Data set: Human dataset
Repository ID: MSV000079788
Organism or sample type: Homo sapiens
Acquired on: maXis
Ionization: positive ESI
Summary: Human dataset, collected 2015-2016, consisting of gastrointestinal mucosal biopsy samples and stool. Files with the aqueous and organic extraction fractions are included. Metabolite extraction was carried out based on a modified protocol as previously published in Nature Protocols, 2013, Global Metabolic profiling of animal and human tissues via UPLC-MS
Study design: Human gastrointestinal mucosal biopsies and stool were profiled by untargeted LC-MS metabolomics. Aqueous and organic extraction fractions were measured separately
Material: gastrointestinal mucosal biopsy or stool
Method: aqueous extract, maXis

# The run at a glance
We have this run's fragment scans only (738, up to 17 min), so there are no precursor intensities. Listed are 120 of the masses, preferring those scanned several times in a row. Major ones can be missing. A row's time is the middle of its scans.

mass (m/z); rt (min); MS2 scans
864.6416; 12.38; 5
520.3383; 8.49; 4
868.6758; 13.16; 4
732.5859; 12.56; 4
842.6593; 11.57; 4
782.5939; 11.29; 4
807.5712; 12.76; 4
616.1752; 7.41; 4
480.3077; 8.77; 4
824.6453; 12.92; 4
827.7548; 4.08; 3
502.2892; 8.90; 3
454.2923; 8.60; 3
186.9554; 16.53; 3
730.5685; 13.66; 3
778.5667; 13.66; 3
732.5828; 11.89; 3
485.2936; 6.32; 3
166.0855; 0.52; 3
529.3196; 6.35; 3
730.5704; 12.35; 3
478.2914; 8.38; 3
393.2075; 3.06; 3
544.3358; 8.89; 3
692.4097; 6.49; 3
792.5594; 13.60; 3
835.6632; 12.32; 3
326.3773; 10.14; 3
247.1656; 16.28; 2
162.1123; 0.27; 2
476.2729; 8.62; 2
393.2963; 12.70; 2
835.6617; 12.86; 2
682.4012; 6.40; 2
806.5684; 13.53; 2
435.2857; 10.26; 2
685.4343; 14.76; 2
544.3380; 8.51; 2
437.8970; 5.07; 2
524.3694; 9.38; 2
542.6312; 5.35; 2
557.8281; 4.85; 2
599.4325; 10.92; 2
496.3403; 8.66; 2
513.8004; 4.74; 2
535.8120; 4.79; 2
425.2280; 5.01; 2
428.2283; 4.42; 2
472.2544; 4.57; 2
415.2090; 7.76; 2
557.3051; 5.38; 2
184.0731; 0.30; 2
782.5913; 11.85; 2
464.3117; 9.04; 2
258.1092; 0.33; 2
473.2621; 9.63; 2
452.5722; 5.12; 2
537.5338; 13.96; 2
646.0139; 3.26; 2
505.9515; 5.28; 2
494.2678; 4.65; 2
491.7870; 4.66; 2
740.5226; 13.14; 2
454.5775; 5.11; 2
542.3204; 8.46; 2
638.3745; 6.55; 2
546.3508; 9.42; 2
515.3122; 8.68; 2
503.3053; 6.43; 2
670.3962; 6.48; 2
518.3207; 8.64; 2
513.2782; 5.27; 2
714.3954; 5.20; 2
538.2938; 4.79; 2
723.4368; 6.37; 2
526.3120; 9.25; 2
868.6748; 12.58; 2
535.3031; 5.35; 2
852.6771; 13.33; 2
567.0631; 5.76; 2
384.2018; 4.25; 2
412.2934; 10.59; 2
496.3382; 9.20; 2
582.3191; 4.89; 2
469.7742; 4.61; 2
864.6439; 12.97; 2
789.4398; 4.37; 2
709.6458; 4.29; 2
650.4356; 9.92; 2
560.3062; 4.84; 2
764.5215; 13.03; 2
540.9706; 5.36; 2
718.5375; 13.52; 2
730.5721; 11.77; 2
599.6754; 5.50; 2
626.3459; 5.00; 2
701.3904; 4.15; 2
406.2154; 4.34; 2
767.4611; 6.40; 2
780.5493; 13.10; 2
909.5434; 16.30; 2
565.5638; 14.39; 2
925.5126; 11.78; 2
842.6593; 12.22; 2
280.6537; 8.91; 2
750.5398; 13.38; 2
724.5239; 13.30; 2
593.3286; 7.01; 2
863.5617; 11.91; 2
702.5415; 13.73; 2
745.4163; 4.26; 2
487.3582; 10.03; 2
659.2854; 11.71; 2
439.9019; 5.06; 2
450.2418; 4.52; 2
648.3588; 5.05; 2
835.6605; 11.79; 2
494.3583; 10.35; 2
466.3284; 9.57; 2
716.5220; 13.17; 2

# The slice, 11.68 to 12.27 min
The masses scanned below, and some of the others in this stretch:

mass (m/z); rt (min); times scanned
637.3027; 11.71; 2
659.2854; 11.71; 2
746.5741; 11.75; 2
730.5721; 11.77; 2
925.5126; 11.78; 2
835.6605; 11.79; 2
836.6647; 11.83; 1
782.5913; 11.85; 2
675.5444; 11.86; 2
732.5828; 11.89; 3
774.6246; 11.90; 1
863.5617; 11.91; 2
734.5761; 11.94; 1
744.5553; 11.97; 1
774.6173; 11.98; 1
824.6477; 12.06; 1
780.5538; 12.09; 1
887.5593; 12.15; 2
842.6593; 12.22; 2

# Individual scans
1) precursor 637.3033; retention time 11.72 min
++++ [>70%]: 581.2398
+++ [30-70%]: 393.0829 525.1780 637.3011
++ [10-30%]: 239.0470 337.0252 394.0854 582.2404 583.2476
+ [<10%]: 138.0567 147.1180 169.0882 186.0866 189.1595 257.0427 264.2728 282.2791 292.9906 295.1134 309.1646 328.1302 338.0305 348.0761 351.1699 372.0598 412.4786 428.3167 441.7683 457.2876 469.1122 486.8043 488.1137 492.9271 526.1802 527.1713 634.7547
Best ion formula, uncertain: C33H51O8P2+. Estimated probability 0.58.
Peak assignments:
  295.1134: C22H15O+
  309.1646: C24H21+
  393.0829: C15H23O8P2+
  469.1122: C21H27O8P2+
  525.1780: C25H35O8P2+
  581.2398: C29H43O8P2+ (loss of C4H8)
  637.3011: C33H51O8P2+ (precursor)
Structure candidates for C33H50O8P2 [M+H]+, most likely first:
  CC(C)(C)c1ccc(OP2(=O)OCC3(CO2)COP(=O)(Oc2ccc(C(C)(C)C)cc2C(C)(C)C)OC3)c(C(C)(C)C)c1 (0.32)
  something else (0.68)

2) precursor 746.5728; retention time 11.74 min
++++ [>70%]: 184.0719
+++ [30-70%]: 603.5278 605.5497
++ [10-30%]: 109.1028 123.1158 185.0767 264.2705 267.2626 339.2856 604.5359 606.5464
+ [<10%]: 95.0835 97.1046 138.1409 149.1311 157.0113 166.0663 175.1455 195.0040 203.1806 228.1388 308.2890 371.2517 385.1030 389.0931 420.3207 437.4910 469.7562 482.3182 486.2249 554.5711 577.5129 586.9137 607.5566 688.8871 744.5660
Best ion formula, uncertain: C41H81NO8P+. Estimated probability 0.58. Likely class: Glycerophospholipids.
Peak assignments:
  123.1158: C9H15+
  149.1311: C11H17+
  184.0719: C5H15NO4P+
  195.0040: C5H8O6P+
  203.1806: C15H23+
  228.1388: C15H18NO+
  339.2856: C21H39O3+
  420.3207: C22H47NO4P+
  604.5359: C35H75NO4P+
  605.5497: C39H73O4+
  606.5464: C38H72NO4+

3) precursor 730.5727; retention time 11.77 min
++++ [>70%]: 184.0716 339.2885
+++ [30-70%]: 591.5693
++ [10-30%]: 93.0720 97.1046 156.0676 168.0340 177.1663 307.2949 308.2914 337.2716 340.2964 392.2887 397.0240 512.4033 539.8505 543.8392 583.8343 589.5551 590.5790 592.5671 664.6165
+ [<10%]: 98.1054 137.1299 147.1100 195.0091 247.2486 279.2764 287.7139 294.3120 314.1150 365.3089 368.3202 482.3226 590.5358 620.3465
Best ion formula, uncertain: C41H81NO7P+. Estimated probability 0.84. Likely class: Glycerophospholipids.
Peak assignments:
  184.0716: C5H15NO4P+
  308.2914: C20H38NO+
  337.2716: C21H37O3+
  339.2885: C21H39O3+
  392.2887: C20H43NO4P+
  482.3226: C23H49NO7P+
  512.4033: C26H59NO6P+
  589.5551: C39H73O3+
  591.5693: C39H75O3+
  592.5671: C38H74NO3+

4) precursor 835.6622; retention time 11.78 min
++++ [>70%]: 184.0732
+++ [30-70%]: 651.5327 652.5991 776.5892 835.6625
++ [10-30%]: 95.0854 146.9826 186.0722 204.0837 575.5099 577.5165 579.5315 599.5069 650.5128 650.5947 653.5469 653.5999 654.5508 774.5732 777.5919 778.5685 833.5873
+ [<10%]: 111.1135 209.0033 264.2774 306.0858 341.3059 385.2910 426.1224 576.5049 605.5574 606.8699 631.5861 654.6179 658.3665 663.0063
Best ion formula, uncertain: C47H93N2NaO6P+. Estimated probability 0.64.
Peak assignments:
  95.0854: C7H11+
  654.5508: C37H78NNaO4P+
  776.5892: C44H84NNaO6P+ (loss of C3H9N)
  835.6625: C47H93N2NaO6P+ (precursor)

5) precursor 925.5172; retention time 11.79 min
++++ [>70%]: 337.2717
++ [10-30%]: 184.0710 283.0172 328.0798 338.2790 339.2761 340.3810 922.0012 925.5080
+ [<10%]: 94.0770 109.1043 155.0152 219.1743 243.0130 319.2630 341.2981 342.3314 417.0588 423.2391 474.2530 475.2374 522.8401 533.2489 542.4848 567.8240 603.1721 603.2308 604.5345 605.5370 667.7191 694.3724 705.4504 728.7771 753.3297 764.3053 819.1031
Tentatively CCCCCC=CCC=CCCCCCCCC(=O)OCC(O)COP(=O)(O)OCC(O)COP(=O)(O)OCC(O)COC(=O)CCCCCCCC=CCC=CCCCCC or a related isomer (C45H82O15P2, [M+H]+). Estimated probability 0.56. Likely class: Glycerophospholipids.
Peak assignments:
  219.1743: C15H23O+
  319.2630: C21H35O2+
  337.2717: C21H37O3+
  533.2489: C25H42O10P+
  753.3297: C34H59O14P2+
  925.5080: C45H83O15P2+ (precursor)
Structure candidates for C45H82O15P2 [M+H]+, most likely first:
  CCCCCC=CCC=CCCCCCCCC(=O)OCC(O)COP(=O)(O)OCC(O)COP(=O)(O)OCC(O)COC(=O)CCCCCCCC=CCC=CCCCCC (0.45)
  DLCL 36:4, CCCCCC=CC=CCCCCCCCCC(=O)OCC(O)COP(=O)(O)OCC(O)COP(=O)(O)OCC(O)COC(=O)CCCCCCCCC=CC=CCCCCC (0.04)
  something else (0.51)

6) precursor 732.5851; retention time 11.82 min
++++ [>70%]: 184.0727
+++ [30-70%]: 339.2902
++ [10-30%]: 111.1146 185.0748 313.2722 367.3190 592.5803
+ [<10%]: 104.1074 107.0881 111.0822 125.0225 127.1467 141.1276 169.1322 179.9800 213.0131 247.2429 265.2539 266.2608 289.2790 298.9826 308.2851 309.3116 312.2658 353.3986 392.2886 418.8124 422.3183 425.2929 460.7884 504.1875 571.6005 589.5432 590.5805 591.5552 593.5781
[M+H]+ of PC O-33:1, C41H82NO7P (rule-based lipid annotation). Only the total of carbons and double bonds is known.
Peak assignments:
  104.1074: C5H14NO+
  125.0225: C6H5O3+
  127.1467: C9H19+
  141.1276: C9H17O+
  184.0727: C5H15NO4P+
  247.2429: C18H31+
  265.2539: C18H33O+
  312.2658: C22H34N+
  313.2722: C19H37O3+
  339.2902: C21H39O3+
  367.3190: C23H43O3+
  392.2886: C20H43NO4P+

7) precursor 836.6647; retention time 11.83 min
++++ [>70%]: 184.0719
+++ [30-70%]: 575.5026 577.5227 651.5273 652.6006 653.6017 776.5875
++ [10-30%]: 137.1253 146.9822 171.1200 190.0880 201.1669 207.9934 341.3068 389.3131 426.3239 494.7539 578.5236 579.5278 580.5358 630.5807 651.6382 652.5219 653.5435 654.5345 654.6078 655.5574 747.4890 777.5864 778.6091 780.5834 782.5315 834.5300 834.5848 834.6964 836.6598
Precursor loses C3H9N to 777.5864. No formula scored well. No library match.

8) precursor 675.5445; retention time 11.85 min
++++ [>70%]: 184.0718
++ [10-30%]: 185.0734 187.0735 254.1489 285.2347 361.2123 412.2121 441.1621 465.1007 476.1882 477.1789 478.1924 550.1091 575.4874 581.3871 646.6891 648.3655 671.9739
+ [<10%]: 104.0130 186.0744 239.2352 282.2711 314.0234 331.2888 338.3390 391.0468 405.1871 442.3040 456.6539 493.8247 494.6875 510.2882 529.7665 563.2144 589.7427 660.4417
Fragments are those of a sphingomyelin. Mass fits SM 32:1;O2, C37H75N2O6P, as [M+H]+. Sum composition; the individual chains are not resolved.
Peak assignments:
  184.0718: C5H15NO4P+
  239.2352: C16H31O+
  254.1489: C10H25NO4P+
  338.3390: C22H44NO+
  575.4874: C32H68N2O4P+

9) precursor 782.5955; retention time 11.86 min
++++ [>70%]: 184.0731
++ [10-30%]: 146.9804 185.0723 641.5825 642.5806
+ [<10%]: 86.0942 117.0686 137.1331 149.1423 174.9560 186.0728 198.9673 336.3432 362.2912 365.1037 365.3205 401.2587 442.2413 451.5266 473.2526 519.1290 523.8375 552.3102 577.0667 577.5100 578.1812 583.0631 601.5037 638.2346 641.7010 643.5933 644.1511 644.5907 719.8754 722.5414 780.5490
Small ions: 137.1331 C10H17+. No formula scored well. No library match.

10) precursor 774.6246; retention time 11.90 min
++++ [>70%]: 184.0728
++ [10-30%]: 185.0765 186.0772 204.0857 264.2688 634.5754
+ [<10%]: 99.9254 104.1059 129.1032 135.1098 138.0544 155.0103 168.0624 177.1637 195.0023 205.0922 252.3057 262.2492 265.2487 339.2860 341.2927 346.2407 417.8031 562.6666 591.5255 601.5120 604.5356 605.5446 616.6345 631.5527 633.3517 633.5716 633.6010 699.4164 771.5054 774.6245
Small ions: 129.1032 C6H13N2O+, 104.1059 C5H14NO+. No formula scored well. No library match.

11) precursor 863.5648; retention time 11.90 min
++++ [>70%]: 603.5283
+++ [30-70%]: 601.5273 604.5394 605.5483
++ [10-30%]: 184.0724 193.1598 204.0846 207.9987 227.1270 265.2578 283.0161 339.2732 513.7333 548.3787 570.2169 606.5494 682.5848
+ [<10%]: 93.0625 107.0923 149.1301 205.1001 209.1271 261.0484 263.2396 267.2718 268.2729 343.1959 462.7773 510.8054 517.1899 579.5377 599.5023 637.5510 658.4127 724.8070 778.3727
Likely formula C45H83O13P ([M+H]+, ion C45H84O13P+). Estimated probability 0.74. Likely class: Glycerophospholipids.
Peak assignments:
  205.1001: C16H13+
  227.1270: C12H19O4+
  283.0161: C15H8O4P+
  343.1959: C14H31O9+
  579.5377: C37H71O4+
  599.5023: C39H67O4+
  601.5273: C36H74O4P+
  605.5483: C39H73O4+

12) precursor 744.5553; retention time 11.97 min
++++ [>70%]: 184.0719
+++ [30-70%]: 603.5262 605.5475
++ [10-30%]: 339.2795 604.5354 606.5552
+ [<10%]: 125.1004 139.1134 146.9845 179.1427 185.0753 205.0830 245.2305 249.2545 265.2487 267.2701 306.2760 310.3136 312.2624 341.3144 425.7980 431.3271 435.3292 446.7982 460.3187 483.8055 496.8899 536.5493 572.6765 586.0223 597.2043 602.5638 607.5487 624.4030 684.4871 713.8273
Likely the lipid PE 36:2 (C41H78NO8P, [M+H]+). Estimated probability 0.74.
Peak assignments:
  146.9845: C4H4O4P+
  179.1427: C12H19O+
  184.0719: C5H15NO4P+
  306.2760: C20H36NO+
  431.3271: C24H48O4P+
  460.3187: C24H47NO5P+
  605.5475: C39H73O4+

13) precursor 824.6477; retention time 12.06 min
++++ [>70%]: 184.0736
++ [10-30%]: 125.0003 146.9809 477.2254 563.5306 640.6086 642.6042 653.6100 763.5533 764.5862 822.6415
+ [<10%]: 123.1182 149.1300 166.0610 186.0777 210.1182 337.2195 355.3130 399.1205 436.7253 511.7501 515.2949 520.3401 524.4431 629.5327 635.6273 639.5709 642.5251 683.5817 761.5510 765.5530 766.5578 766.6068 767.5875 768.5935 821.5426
Tentatively the lipid PC O-40:4 (C48H90NO7P, [M+H]+). Estimated probability 0.58.
Peak assignments:
  125.0003: C2H6O4P+
  166.0610: C5H13NO3P+
  520.3401: C26H51NO7P+
  524.4431: C28H63NO5P+
  639.5709: C43H75O3+
  766.6068: C45H85NO6P+ (loss of C3H6O)
  767.5875: C45H84O7P+ (loss of C3H7N)
  768.5935: C44H83NO7P+ (loss of C4H8)

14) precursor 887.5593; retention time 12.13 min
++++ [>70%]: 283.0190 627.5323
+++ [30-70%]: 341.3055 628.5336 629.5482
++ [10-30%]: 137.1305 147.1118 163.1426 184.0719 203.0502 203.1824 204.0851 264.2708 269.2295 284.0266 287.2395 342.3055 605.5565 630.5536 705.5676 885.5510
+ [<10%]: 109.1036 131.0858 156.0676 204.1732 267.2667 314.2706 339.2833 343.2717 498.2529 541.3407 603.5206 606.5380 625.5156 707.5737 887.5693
Tentatively the lipid PI 38:4 (C47H83O13P, [M+H]+). A better scan would help confirm this. Estimated probability 0.69.
Peak assignments:
  131.0858: C10H11+
  267.2667: C18H35O+
  283.0190: C8H12O9P+
  341.3055: C21H41O3+
  605.5565: C36H78O4P+
  627.5323: C41H71O4+
  629.5482: C41H73O4+
  705.5676: C43H77O7+
  707.5737: C43H80O5P+
  887.5693: C47H84O13P+ (precursor)

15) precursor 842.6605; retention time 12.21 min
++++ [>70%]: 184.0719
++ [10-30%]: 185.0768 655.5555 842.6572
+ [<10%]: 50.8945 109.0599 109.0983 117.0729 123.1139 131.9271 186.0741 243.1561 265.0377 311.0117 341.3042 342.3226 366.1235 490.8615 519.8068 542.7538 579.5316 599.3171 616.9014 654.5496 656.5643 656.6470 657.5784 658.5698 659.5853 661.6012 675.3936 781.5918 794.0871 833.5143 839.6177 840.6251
PC 40:2, C48H92NO8P, [M+H]+; phosphatidylcholine by its class-specific fragments.
Peak assignments:
  184.0719: C5H15NO4P+
  657.5784: C43H77O4+
  658.5698: C42H76NO4+
  842.6572: C48H93NO8P+ (precursor)

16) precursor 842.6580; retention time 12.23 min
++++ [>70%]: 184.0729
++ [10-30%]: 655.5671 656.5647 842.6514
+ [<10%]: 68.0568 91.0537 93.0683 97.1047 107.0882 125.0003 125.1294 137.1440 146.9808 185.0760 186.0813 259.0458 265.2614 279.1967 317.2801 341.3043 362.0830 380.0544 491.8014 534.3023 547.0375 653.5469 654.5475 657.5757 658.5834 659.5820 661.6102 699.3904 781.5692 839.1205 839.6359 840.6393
Likely the lipid PC 40:2 (C48H92NO8P, [M+H]+). Estimated probability 0.83.
Peak assignments:
  125.0003: C2H6O4P+
  184.0729: C5H15NO4P+
  341.3043: C21H41O3+
  653.5469: C36H78O7P+
  657.5757: C43H77O4+
  842.6514: C48H93NO8P+ (precursor)

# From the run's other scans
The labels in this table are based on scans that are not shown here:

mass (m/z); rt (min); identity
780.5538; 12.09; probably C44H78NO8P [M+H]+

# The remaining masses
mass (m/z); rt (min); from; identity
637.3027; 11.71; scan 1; tentatively C33H51O8P2+
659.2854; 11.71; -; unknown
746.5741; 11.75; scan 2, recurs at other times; tentatively C41H81NO8P+ (perhaps background, or a peak's tail)
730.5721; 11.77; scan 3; tentatively C41H81NO7P+
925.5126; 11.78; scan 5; tentatively CCCCCC=CCC=CCCCCCCCC(=O)OCC(O)COP(=O)(O)OCC(O)COP(=O)(O)OCC(O)COC(=O)CCCCCCCC=CCC=CCCCCC or an isomer, C45H82O15P2 [M+H]+
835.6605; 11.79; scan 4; tentatively C47H93N2NaO6P+
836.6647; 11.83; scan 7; unknown
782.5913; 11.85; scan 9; unknown
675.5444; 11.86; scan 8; SM 32:1;O2, C37H75N2O6P [M+H]+
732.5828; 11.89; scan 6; PC O-33:1, C41H82NO7P [M+H]+
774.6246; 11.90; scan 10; unknown
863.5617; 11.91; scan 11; probably C45H83O13P [M+H]+
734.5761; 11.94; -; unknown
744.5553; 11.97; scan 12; likely PE 36:2, C41H78NO8P [M+H]+
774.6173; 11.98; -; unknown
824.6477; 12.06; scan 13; tentatively PC O-40:4, C48H90NO7P [M+H]+
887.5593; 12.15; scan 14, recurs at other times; tentatively PI 38:4, C47H83O13P [M+H]+ (perhaps background, or a peak's tail)
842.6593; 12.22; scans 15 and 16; PC 40:2, C48H92NO8P [M+H]+